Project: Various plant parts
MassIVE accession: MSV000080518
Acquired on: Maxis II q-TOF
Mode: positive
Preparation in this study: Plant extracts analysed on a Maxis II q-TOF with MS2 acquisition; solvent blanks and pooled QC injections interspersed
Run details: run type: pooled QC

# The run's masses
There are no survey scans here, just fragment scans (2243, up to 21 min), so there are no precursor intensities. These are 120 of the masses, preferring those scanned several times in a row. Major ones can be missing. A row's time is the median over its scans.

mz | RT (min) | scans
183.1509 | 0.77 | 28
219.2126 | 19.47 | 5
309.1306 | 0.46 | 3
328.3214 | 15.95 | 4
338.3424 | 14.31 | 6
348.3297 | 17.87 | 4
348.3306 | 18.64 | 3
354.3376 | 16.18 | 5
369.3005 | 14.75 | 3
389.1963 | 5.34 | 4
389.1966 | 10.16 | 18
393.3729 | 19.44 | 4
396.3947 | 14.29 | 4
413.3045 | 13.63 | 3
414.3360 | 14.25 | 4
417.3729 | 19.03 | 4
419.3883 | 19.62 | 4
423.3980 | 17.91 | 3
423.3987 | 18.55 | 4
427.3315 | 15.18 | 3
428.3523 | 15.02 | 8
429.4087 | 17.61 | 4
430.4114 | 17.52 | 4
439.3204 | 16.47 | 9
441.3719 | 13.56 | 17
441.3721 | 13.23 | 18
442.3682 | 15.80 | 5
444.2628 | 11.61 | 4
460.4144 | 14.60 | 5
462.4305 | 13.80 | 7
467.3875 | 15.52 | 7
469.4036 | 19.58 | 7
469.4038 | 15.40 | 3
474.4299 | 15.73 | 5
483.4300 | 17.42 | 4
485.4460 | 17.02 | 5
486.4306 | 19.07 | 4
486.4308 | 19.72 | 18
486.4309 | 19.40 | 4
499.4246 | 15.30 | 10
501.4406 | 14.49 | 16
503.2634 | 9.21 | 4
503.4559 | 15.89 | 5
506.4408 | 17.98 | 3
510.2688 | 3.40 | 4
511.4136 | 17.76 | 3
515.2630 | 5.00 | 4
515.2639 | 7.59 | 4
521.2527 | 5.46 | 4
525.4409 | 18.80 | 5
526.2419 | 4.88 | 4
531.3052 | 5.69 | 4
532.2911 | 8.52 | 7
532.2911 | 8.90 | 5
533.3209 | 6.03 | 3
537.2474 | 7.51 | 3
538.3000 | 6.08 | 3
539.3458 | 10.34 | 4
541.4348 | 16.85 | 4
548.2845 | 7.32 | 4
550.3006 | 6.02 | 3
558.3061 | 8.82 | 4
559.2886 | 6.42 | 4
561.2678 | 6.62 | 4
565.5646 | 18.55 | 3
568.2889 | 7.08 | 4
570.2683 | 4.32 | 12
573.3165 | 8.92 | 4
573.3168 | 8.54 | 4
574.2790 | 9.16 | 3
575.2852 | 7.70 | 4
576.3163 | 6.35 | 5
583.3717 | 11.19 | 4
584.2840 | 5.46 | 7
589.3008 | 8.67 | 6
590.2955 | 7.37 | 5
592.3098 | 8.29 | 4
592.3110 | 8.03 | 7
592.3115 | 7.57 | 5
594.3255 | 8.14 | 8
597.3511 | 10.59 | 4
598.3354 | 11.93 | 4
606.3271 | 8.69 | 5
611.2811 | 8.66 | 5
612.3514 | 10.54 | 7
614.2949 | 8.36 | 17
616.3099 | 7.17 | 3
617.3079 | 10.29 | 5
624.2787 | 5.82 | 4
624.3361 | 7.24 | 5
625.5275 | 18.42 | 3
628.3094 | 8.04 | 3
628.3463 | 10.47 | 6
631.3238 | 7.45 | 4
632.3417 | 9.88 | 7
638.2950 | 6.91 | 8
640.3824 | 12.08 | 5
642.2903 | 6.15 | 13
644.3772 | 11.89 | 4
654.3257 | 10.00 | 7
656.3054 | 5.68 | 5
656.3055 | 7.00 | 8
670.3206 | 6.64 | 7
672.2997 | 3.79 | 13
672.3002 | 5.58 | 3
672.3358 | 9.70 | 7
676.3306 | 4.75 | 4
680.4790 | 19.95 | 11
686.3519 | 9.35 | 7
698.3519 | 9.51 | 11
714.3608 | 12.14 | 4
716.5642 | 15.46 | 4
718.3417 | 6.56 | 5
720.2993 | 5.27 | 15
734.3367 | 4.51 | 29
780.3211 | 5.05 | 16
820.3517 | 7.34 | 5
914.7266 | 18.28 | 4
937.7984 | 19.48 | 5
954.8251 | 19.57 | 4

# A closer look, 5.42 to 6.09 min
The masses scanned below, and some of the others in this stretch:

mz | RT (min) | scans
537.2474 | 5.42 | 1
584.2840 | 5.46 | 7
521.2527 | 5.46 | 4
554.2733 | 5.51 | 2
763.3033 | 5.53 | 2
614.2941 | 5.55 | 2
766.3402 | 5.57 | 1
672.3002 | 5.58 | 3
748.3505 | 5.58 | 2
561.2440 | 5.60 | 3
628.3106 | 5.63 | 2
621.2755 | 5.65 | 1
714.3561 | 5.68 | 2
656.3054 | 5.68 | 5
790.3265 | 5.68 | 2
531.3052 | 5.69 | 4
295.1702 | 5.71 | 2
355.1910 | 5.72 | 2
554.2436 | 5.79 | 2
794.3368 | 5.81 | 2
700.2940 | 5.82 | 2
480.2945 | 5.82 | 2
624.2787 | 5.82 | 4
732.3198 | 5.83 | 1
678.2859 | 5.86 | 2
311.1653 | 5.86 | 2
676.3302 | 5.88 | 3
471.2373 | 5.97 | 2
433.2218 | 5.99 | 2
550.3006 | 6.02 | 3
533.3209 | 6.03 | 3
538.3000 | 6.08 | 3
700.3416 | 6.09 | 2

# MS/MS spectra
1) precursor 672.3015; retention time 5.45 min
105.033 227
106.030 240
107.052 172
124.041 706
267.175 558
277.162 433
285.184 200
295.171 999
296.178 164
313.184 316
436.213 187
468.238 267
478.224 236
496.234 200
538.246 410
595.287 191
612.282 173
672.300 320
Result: Ion C35H46NO12+, likely [M+H]+ of C35H45NO12; structure open.
Peak formulas, by exact mass: 672.300 C35H46NO12+ precursor; 612.282 C33H42NO10+ (C2H4O2 lost); 595.287 C34H43O9+ (CH3NO3 lost); 538.246 C30H36NO8+; 313.184 C13H29O8+; 295.171 C20H23O2+; 285.184 C19H25O2+; 277.162 C13H25O6+; 267.175 C19H23O+; 106.030 C6H4NO+; 105.033 C7H5O+

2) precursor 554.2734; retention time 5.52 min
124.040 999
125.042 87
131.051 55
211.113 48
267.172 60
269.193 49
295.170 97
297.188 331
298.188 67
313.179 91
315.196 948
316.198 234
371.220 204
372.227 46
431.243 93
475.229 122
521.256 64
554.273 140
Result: Ion formula probably C31H40NO8+.
Peak formulas, by exact mass: 554.273 C31H40NO8+ precursor; 475.229 C26H35O8+ (C5H5N lost); 431.243 C25H35O6+; 371.220 C23H31O4+; 315.196 C20H27O3+; 313.179 C20H25O3+; 298.188 C12H28NO7+; 297.188 C13H29O7+; 295.170 C20H23O2+; 267.172 C19H23O+; 211.113 C15H15O+; 124.040 C6H6NO2+

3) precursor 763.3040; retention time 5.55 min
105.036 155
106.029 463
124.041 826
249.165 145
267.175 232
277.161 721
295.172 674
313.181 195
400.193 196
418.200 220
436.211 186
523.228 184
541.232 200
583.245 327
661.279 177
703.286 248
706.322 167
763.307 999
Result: Ion formula probably C40H47N2O13+.
Peak formulas, by exact mass: 763.307 C40H47N2O13+ precursor; 703.286 C38H43N2O11+ (C2H4O2 lost); 436.211 C26H30NO5+; 418.200 C26H28NO4+; 313.181 C20H25O3+; 267.175 C19H23O+; 249.165 C19H21+; 124.041 C6H6NO2+; 106.029 C6H4NO+

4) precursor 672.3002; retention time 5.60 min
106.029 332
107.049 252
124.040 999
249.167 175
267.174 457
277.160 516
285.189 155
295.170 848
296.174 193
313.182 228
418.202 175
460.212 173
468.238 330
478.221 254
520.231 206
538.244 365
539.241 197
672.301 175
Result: Ion C35H46NO12+, likely [M+H]+ of C35H45NO12; structure open.
Peak formulas, by exact mass: 672.301 C35H46NO12+ precursor; 539.241 C34H35O6+; 538.244 C30H36NO8+; 520.231 C30H34NO7+; 478.221 C28H32NO6+; 295.170 C20H23O2+; 277.160 C20H21O+; 267.174 C19H23O+; 249.167 C12H25O5+; 124.040 C6H6NO2+; 107.049 C7H7O+; 106.029 C6H4NO+

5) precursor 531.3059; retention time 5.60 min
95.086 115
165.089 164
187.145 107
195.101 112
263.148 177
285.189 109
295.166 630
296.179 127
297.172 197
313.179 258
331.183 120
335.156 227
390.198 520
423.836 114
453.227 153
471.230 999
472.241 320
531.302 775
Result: Fragments with one fitting formula: 95.086 C7H11+. No formula scored well. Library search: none.

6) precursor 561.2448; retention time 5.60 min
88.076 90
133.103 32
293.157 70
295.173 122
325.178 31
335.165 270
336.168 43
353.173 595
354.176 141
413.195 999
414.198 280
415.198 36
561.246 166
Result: Ion formula probably C31H38NaO8+.
Peak formulas, by exact mass: 561.246 C31H38NaO8+ precursor; 295.173 C13H27O7+; 293.157 C13H25O7+

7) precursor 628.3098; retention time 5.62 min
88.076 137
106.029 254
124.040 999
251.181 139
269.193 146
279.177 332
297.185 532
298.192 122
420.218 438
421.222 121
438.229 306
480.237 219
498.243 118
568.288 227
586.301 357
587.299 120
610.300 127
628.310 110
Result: [M+H]+ of C34H45NO10; a weak lead is C=C1CC(OC(C)=O)C(OC(=O)c2cccnc2)C(C)(C)C=CC(C)C(=O)C2(OC(C)=O)CC(C)C(OC(=O)C(C)C)C2C1O or something close to it.
Peak formulas, by exact mass: 628.310 C34H46NO10+ precursor; 610.300 C34H44NO9+ (H2O lost); 586.301 C32H44NO9+ (C2H2O lost); 568.288 C32H42NO8+ (C2H4O2 lost); 498.243 C28H36NO7+; 480.237 C28H34NO6+; 297.185 C20H25O2+; 279.177 C13H27O6+; 269.193 C19H25O+; 251.181 C19H23+; 124.040 C6H6NO2+; 106.029 C6H4NO+; 88.076 C4H10NO+

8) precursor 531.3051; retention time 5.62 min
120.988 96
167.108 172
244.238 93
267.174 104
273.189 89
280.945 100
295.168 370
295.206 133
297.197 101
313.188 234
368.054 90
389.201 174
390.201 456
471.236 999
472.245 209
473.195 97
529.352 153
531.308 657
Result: Ion formula probably C29H43N2O7+. Another ion of the same compound would help confirm this.
Peak formulas, by exact mass: 531.308 C29H43N2O7+ precursor; 471.236 C27H35O7+ (C2H8N2 lost); 297.197 C19H25N2O+; 295.206 C21H27O+; 267.174 C19H23O+

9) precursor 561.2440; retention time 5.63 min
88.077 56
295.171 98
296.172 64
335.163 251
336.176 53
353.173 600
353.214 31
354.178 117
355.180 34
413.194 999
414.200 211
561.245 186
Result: Ion formula probably C31H38NaO8+.

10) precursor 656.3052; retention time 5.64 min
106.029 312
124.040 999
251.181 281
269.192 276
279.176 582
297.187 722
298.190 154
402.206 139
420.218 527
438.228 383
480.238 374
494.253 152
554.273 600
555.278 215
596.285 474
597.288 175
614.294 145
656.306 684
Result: Ion C35H46NO11+, likely [M+H]+ of C35H45NO11; structure open.
Peak formulas, by exact mass: 656.306 C35H46NO11+ precursor; 614.294 C33H44NO10+ (C2H2O lost); 596.285 C33H42NO9+ (C2H4O2 lost); 554.273 C31H40NO8+; 494.253 C29H36NO6+; 402.206 C26H28NO3+; 269.192 C19H25O+; 251.181 C19H23+; 124.040 C6H6NO2+; 106.029 C6H4NO+
Possible structures for C35H45NO11 [M+H]+ (probability): C=C1CC(OC(C)=O)C(OC(=O)c2cccnc2)C(C)(C)C=CC(C)C(=O)C2(OC(C)=O)CC(C)C(OC(=O)CC)C2C1OC(C)=O (0.36); none of these (0.64)

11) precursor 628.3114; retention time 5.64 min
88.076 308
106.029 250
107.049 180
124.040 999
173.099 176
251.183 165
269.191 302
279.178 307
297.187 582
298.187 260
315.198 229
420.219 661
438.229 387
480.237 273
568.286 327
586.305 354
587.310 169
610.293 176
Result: [M+H]+ of C34H45NO10; a weak lead is C=C1CC(OC(C)=O)C(OC(=O)c2cccnc2)C(C)(C)C=CC(C)C(=O)C2(OC(C)=O)CC(C)C(OC(=O)C(C)C)C2C1O or something close to it.
Peak formulas, by exact mass: 610.293 C34H44NO9+ (H2O lost); 586.305 C32H44NO9+ (C2H2O lost); 568.286 C32H42NO8+ (C2H4O2 lost); 480.237 C28H34NO6+; 298.187 C12H28NO7+; 279.178 C13H27O6+; 269.191 C19H25O+; 251.183 C12H27O5+; 124.040 C6H6NO2+; 107.049 C7H7O+; 106.029 C6H4NO+; 88.076 C4H10NO+

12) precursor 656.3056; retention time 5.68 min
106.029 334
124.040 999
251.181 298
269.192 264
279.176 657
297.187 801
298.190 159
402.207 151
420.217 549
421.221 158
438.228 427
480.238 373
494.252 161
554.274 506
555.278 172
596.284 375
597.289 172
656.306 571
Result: Ion C35H46NO11+, likely [M+H]+ of C35H45NO11; structure open.
Peak formulas, by exact mass: 656.306 C35H46NO11+ precursor; 596.284 C33H42NO9+ (C2H4O2 lost); 554.274 C31H40NO8+; 494.252 C29H36NO6+; 297.187 C20H25O2+; 269.192 C19H25O+; 251.181 C19H23+; 124.040 C6H6NO2+; 106.029 C6H4NO+
Possible structures for C35H45NO11 [M+H]+ (probability): C=C1CC(OC(C)=O)C(OC(=O)c2cccnc2)C(C)(C)C=CC(C)C(=O)C2(OC(C)=O)CC(C)C(OC(=O)CC)C2C1OC(C)=O (0.36); none of these (0.64)

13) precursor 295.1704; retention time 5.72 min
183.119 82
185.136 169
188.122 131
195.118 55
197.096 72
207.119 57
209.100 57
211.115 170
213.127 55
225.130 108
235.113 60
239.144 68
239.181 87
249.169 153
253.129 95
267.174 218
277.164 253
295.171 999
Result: The ion is C20H23O2+. A better scan would help confirm this.

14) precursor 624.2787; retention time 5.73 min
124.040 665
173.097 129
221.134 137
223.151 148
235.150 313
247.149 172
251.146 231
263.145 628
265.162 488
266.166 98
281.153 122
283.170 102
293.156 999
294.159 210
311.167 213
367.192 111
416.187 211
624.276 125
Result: [M+H]+ of C34H41NO10; a weak lead is C=C(C)C1C=CC(OC(=O)c2cccnc2)C23COC(C)(C(=O)C4(OC(C)=O)CC(C)C(OC(=O)CC)C4C2OC(=O)CC)C13 or something close to it.
Peak formulas, by exact mass: 624.276 C34H42NO10+ precursor; 311.167 C13H27O8+; 283.170 C19H23O2+; 281.153 C19H21O2+; 265.162 C12H25O6+; 263.145 C19H19O+; 247.149 C19H19+; 235.150 C18H19+; 223.151 C10H23O5+; 221.134 C17H17+; 173.097 C12H13O+; 124.040 C6H6NO2+
Possible structures for C34H41NO10 [M+H]+ (probability): C=C(C)C1C=CC(OC(=O)c2cccnc2)C23COC(C)(C(=O)C4(OC(C)=O)CC(C)C(OC(=O)CC)C4C2OC(=O)CC)C13 (0.08); C=C(C)C1C=CC(OC(=O)c2ccccn2)C23COC(C)(C(=O)C4(OC(C)=O)CC(C)C(OC(=O)CC)C4C2OC(=O)CC)C13 (0.06); none of these (0.86)

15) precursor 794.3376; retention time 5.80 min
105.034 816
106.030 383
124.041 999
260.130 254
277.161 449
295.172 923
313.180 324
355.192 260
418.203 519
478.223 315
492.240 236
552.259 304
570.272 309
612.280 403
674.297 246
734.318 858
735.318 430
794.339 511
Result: Ion formula probably C42H52NO14+.
Peak formulas, by exact mass: 794.339 C42H52NO14+ precursor; 734.318 C40H48NO12+ (C2H4O2 lost); 674.297 C38H44NO10+; 313.180 C20H25O3+; 295.172 C13H27O7+; 260.130 C15H18NO3+; 105.034 C7H5O+

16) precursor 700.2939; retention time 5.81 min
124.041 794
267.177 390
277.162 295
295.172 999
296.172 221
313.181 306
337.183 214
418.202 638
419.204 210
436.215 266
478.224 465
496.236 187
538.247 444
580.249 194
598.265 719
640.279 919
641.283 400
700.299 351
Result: Likely Jatrophane 1, C=C1C(OC(C)=O)CC(OC(=O)c2cccnc2)C(C)(C)C=CC(C)C(=O)C2(OC(C)=O)CC(C)(OC(C)=O)C(OC(C)=O)C2C1OC(C)=O or a close isomer (C36H45NO13, [M+H]+).
Peak formulas, by exact mass: 700.299 C36H46NO13+ precursor; 640.279 C34H42NO11+ (C2H4O2 lost); 598.265 C32H40NO10+; 580.249 C32H38NO9+; 337.183 C15H29O8+; 313.181 C20H25O3+; 296.172 C12H26NO7+; 295.172 C13H27O7+; 277.162 C13H25O6+
Possible structures for C36H45NO13 [M+H]+ (probability): Jatrophane 1, C=C1C(OC(C)=O)CC(OC(=O)c2cccnc2)C(C)(C)C=CC(C)C(=O)C2(OC(C)=O)CC(C)(OC(C)=O)C(OC(C)=O)C2C1OC(C)=O (0.10); none of these (0.90)

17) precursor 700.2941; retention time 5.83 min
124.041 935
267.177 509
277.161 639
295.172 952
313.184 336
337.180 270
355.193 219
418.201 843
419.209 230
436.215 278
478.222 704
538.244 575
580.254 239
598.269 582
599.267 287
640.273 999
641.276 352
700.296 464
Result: Likely Jatrophane 1, C=C1C(OC(C)=O)CC(OC(=O)c2cccnc2)C(C)(C)C=CC(C)C(=O)C2(OC(C)=O)CC(C)(OC(C)=O)C(OC(C)=O)C2C1OC(C)=O or a close isomer (C36H45NO13, [M+H]+).
Peak formulas, by exact mass: 700.296 C36H46NO13+ precursor; 640.273 C34H42NO11+ (C2H4O2 lost); 598.269 C32H40NO10+; 580.254 C32H38NO9+; 538.244 C30H36NO8+; 337.180 C22H25O3+; 313.184 C13H29O8+; 124.041 C6H6NO2+

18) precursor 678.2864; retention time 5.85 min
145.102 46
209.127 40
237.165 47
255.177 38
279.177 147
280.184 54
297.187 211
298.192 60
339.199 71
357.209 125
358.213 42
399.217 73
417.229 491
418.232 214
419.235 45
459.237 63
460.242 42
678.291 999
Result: Ranked ion formulas (unconfirmed): C30H49NO14P+, score 0.08. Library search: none.

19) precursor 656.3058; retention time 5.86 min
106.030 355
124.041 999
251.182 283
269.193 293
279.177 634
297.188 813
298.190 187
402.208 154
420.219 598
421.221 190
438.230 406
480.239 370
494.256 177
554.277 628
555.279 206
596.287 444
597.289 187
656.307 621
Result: Ion C35H46NO11+, likely [M+H]+ of C35H45NO11; structure open.
Peak formulas, by exact mass: 656.307 C35H46NO11+ precursor; 596.287 C33H42NO9+ (C2H4O2 lost); 554.277 C31H40NO8+; 494.256 C29H36NO6+; 251.182 C19H23+; 124.041 C6H6NO2+; 106.030 C6H4NO+
Possible structures for C35H45NO11 [M+H]+ (probability): C=C1CC(OC(C)=O)C(OC(=O)c2cccnc2)C(C)(C)C=CC(C)C(=O)C2(OC(C)=O)CC(C)C(OC(=O)CC)C2C1OC(C)=O (0.36); none of these (0.64)

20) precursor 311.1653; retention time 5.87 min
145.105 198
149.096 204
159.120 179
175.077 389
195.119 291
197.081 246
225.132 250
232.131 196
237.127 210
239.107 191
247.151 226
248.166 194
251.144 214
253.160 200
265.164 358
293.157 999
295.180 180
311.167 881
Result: The ion is C20H23O3+. A better scan would help confirm this.

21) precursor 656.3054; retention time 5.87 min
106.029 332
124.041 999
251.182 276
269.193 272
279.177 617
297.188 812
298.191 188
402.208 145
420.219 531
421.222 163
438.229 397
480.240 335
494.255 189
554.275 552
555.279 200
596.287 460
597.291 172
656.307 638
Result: Ion C35H46NO11+, likely [M+H]+ of C35H45NO11; structure open.
Peak formulas, by exact mass: 656.307 C35H46NO11+ precursor; 596.287 C33H42NO9+ (C2H4O2 lost); 554.275 C31H40NO8+; 494.255 C29H36NO6+; 269.193 C19H25O+; 124.041 C6H6NO2+; 106.029 C6H4NO+
Possible structures for C35H45NO11 [M+H]+ (probability): C=C1CC(OC(C)=O)C(OC(=O)c2cccnc2)C(C)(C)C=CC(C)C(=O)C2(OC(C)=O)CC(C)C(OC(=O)CC)C2C1OC(C)=O (0.36); none of these (0.64)

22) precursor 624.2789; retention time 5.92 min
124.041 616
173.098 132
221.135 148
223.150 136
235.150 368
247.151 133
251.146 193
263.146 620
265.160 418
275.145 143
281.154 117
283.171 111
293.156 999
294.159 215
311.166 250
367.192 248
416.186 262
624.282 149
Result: [M+H]+ of C34H41NO10; a weak lead is C=C(C)C1C=CC(OC(=O)c2cccnc2)C23COC(C)(C(=O)C4(OC(C)=O)CC(C)C(OC(=O)CC)C4C2OC(=O)CC)C13 or something close to it.
Peak formulas, by exact mass: 624.282 C34H42NO10+ precursor; 281.154 C19H21O2+; 265.160 C19H21O+; 251.146 C11H23O6+; 247.151 C12H23O5+; 221.135 C17H17+; 124.041 C6H6NO2+
Possible structures for C34H41NO10 [M+H]+ (probability): C=C(C)C1C=CC(OC(=O)c2cccnc2)C23COC(C)(C(=O)C4(OC(C)=O)CC(C)C(OC(=O)CC)C4C2OC(=O)CC)C13 (0.08); C=C(C)C1C=CC(OC(=O)c2ccccn2)C23COC(C)(C(=O)C4(OC(C)=O)CC(C)C(OC(=O)CC)C4C2OC(=O)CC)C13 (0.06); none of these (0.86)

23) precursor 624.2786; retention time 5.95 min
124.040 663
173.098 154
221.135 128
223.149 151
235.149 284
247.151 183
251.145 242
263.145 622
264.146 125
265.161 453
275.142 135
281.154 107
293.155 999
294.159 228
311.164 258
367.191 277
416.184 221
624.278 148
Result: [M+H]+ of C34H41NO10; a weak lead is C=C(C)C1C=CC(OC(=O)c2cccnc2)C23COC(C)(C(=O)C4(OC(C)=O)CC(C)C(OC(=O)CC)C4C2OC(=O)CC)C13 or something close to it.
Peak formulas, by exact mass: 624.278 C34H42NO10+ precursor; 416.184 C26H26NO4+; 311.164 C20H23O3+; 293.155 C20H21O2+; 281.154 C19H21O2+; 275.142 C20H19O+; 265.161 C19H21O+; 263.145 C19H19O+; 251.145 C18H19O+; 247.151 C12H23O5+; 235.149 C18H19+; 223.149 C17H19+; 124.040 C6H6NO2+
Possible structures for C34H41NO10 [M+H]+ (probability): C=C(C)C1C=CC(OC(=O)c2cccnc2)C23COC(C)(C(=O)C4(OC(C)=O)CC(C)C(OC(=O)CC)C4C2OC(=O)CC)C13 (0.08); C=C(C)C1C=CC(OC(=O)c2ccccn2)C23COC(C)(C(=O)C4(OC(C)=O)CC(C)C(OC(=O)CC)C4C2OC(=O)CC)C13 (0.06); none of these (0.86)

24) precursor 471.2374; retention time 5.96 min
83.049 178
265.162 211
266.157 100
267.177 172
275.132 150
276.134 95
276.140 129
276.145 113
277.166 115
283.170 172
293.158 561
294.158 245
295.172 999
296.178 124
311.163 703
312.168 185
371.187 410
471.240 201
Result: Ion formula probably C27H35O7+.
Peak formulas, by exact mass: 471.240 C27H35O7+ precursor; 371.187 C22H27O5+; 311.163 C20H23O3+; 293.158 C13H25O7+; 283.170 C19H23O2+; 277.166 C13H25O6+; 267.177 C12H27O6+; 265.162 C12H25O6+; 83.049 C5H7O+
Possible structures (probability): Anthoptilide A, CC=C(C)C(=O)OC1CCC(C)=CC2OC(=O)C(C)=C2CC2C(C)=CC(=O)C(OC(C)=O)C12C as [M+H]+ (0.07); CC=C(C)C(=O)OC1C(C)C2(O)C(C=C(CO)CC3(OC(C)=O)C(=O)C(C)=CC32)C2C(C)(C)C12O as [M+H-H2O]+ (0.05); none of these (0.88)

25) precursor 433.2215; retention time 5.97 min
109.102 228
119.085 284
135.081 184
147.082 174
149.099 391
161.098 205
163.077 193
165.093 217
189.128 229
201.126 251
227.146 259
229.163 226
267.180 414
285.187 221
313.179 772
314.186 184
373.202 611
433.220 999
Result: Ion formula probably C24H33O7+.
Peak formulas, by exact mass: 433.220 C24H33O7+ precursor; 373.202 C22H29O5+ (C2H4O2 lost); 313.179 C20H25O3+; 285.187 C19H25O2+; 267.180 C12H27O6+; 201.126 C14H17O+; 189.128 C13H17O+; 161.098 C11H13O+; 135.081 C9H11O+; 119.085 C9H11+; 109.102 C8H13+

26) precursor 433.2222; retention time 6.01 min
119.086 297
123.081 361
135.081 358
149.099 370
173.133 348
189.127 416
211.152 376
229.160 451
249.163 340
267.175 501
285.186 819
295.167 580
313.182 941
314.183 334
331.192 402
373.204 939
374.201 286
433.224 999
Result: Ion formula probably C24H33O7+. A better scan would help confirm this.
Peak formulas, by exact mass: 433.224 C24H33O7+ precursor; 373.204 C22H29O5+ (C2H4O2 lost); 331.192 C20H27O4+; 313.182 C20H25O3+; 295.167 C20H23O2+; 285.186 C19H25O2+; 267.175 C19H23O+; 249.163 C19H21+; 229.160 C16H21O+; 189.127 C13H17O+; 173.133 C13H17+; 135.081 C9H11O+; 123.081 C8H11O+; 119.086 C9H11+

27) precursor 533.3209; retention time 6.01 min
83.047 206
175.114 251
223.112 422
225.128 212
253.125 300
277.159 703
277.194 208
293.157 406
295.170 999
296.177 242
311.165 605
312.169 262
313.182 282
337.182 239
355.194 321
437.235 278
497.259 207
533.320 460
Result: Ion formula probably C29H45N2O7+. Another ion of the same compound would help confirm this.
Peak formulas, by exact mass: 533.320 C29H45N2O7+ precursor; 437.235 C27H33O5+; 313.182 C20H25O3+; 311.165 C20H23O3+; 295.170 C20H23O2+; 293.157 C13H25O7+; 277.159 C20H21O+; 253.125 C10H21O7+; 225.128 C16H17O+; 223.112 C16H15O+; 83.047 C5H7O+

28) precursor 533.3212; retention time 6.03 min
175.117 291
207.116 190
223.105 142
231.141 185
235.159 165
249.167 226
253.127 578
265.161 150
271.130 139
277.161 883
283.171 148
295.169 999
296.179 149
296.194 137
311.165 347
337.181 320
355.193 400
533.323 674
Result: Ion formula probably C29H45N2O7+. Another ion of the same compound would help confirm this.
Peak formulas, by exact mass: 533.323 C29H45N2O7+ precursor; 355.193 C22H27O4+; 311.165 C20H23O3+; 295.169 C20H23O2+; 277.161 C20H21O+; 265.161 C19H21O+; 253.127 C10H21O7+; 249.167 C12H25O5+; 207.116 C16H15+

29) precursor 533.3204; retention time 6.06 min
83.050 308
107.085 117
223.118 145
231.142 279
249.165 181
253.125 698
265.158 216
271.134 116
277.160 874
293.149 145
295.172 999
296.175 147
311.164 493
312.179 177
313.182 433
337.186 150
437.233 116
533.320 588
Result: Ion formula probably C29H45N2O7+. Another ion of the same compound would help confirm this.
Peak formulas, by exact mass: 533.320 C29H45N2O7+ precursor; 437.233 C27H33O5+; 313.182 C20H25O3+; 312.179 C16H26NO5+; 311.164 C20H23O3+; 295.172 C13H27O7+; 293.149 C15H21N2O4+; 277.160 C20H21O+; 271.134 C17H19O3+; 265.158 C19H21O+; 253.125 C10H21O7+; 249.165 C19H21+; 223.118 C9H19O6+; 107.085 C8H11+; 83.050 C5H7O+

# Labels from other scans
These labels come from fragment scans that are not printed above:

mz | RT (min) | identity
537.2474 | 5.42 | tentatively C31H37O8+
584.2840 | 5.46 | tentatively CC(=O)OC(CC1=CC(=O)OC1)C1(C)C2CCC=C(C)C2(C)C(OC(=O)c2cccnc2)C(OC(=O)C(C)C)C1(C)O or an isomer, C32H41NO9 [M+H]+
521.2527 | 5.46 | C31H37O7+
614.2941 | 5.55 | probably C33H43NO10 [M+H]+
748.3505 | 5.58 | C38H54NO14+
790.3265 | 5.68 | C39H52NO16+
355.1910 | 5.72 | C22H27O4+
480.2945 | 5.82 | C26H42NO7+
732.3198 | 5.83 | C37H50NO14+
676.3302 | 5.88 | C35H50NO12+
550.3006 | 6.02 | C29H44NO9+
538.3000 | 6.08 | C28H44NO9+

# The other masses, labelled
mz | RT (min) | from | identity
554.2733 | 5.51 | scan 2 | tentatively C31H40NO8+
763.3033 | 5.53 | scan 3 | tentatively C40H47N2O13+
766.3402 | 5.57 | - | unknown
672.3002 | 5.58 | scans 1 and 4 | probably C35H45NO12 [M+H]+
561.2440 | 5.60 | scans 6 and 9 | tentatively C31H38NaO8+
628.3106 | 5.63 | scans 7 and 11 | tentatively C=C1CC(OC(C)=O)C(OC(=O)c2cccnc2)C(C)(C)C=CC(C)C(=O)C2(OC(C)=O)CC(C)C(OC(=O)C(C)C)C2C1O or an isomer, C34H45NO10 [M+H]+
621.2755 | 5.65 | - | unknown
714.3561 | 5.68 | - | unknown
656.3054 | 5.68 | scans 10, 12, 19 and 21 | probably C35H45NO11 [M+H]+
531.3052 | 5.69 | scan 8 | tentatively C29H43N2O7+
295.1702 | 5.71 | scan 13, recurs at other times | probably C20H23O2+ (perhaps background, or a peak's tail)
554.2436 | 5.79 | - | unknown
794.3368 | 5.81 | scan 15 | tentatively C42H52NO14+
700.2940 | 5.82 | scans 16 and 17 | likely Jatrophane 1 or an isomer, C36H45NO13 [M+H]+
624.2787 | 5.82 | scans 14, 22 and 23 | tentatively C=C(C)C1C=CC(OC(=O)c2cccnc2)C23COC(C)(C(=O)C4(OC(C)=O)CC(C)C(OC(=O)CC)C4C2OC(=O)CC)C13 or an isomer, C34H41NO10 [M+H]+
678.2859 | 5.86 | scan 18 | unknown
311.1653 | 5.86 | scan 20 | probably C20H23O3+
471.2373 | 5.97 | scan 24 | tentatively C27H35O7+
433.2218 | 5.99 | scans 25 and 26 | tentatively C24H33O7+
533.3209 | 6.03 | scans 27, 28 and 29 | tentatively C29H45N2O7+
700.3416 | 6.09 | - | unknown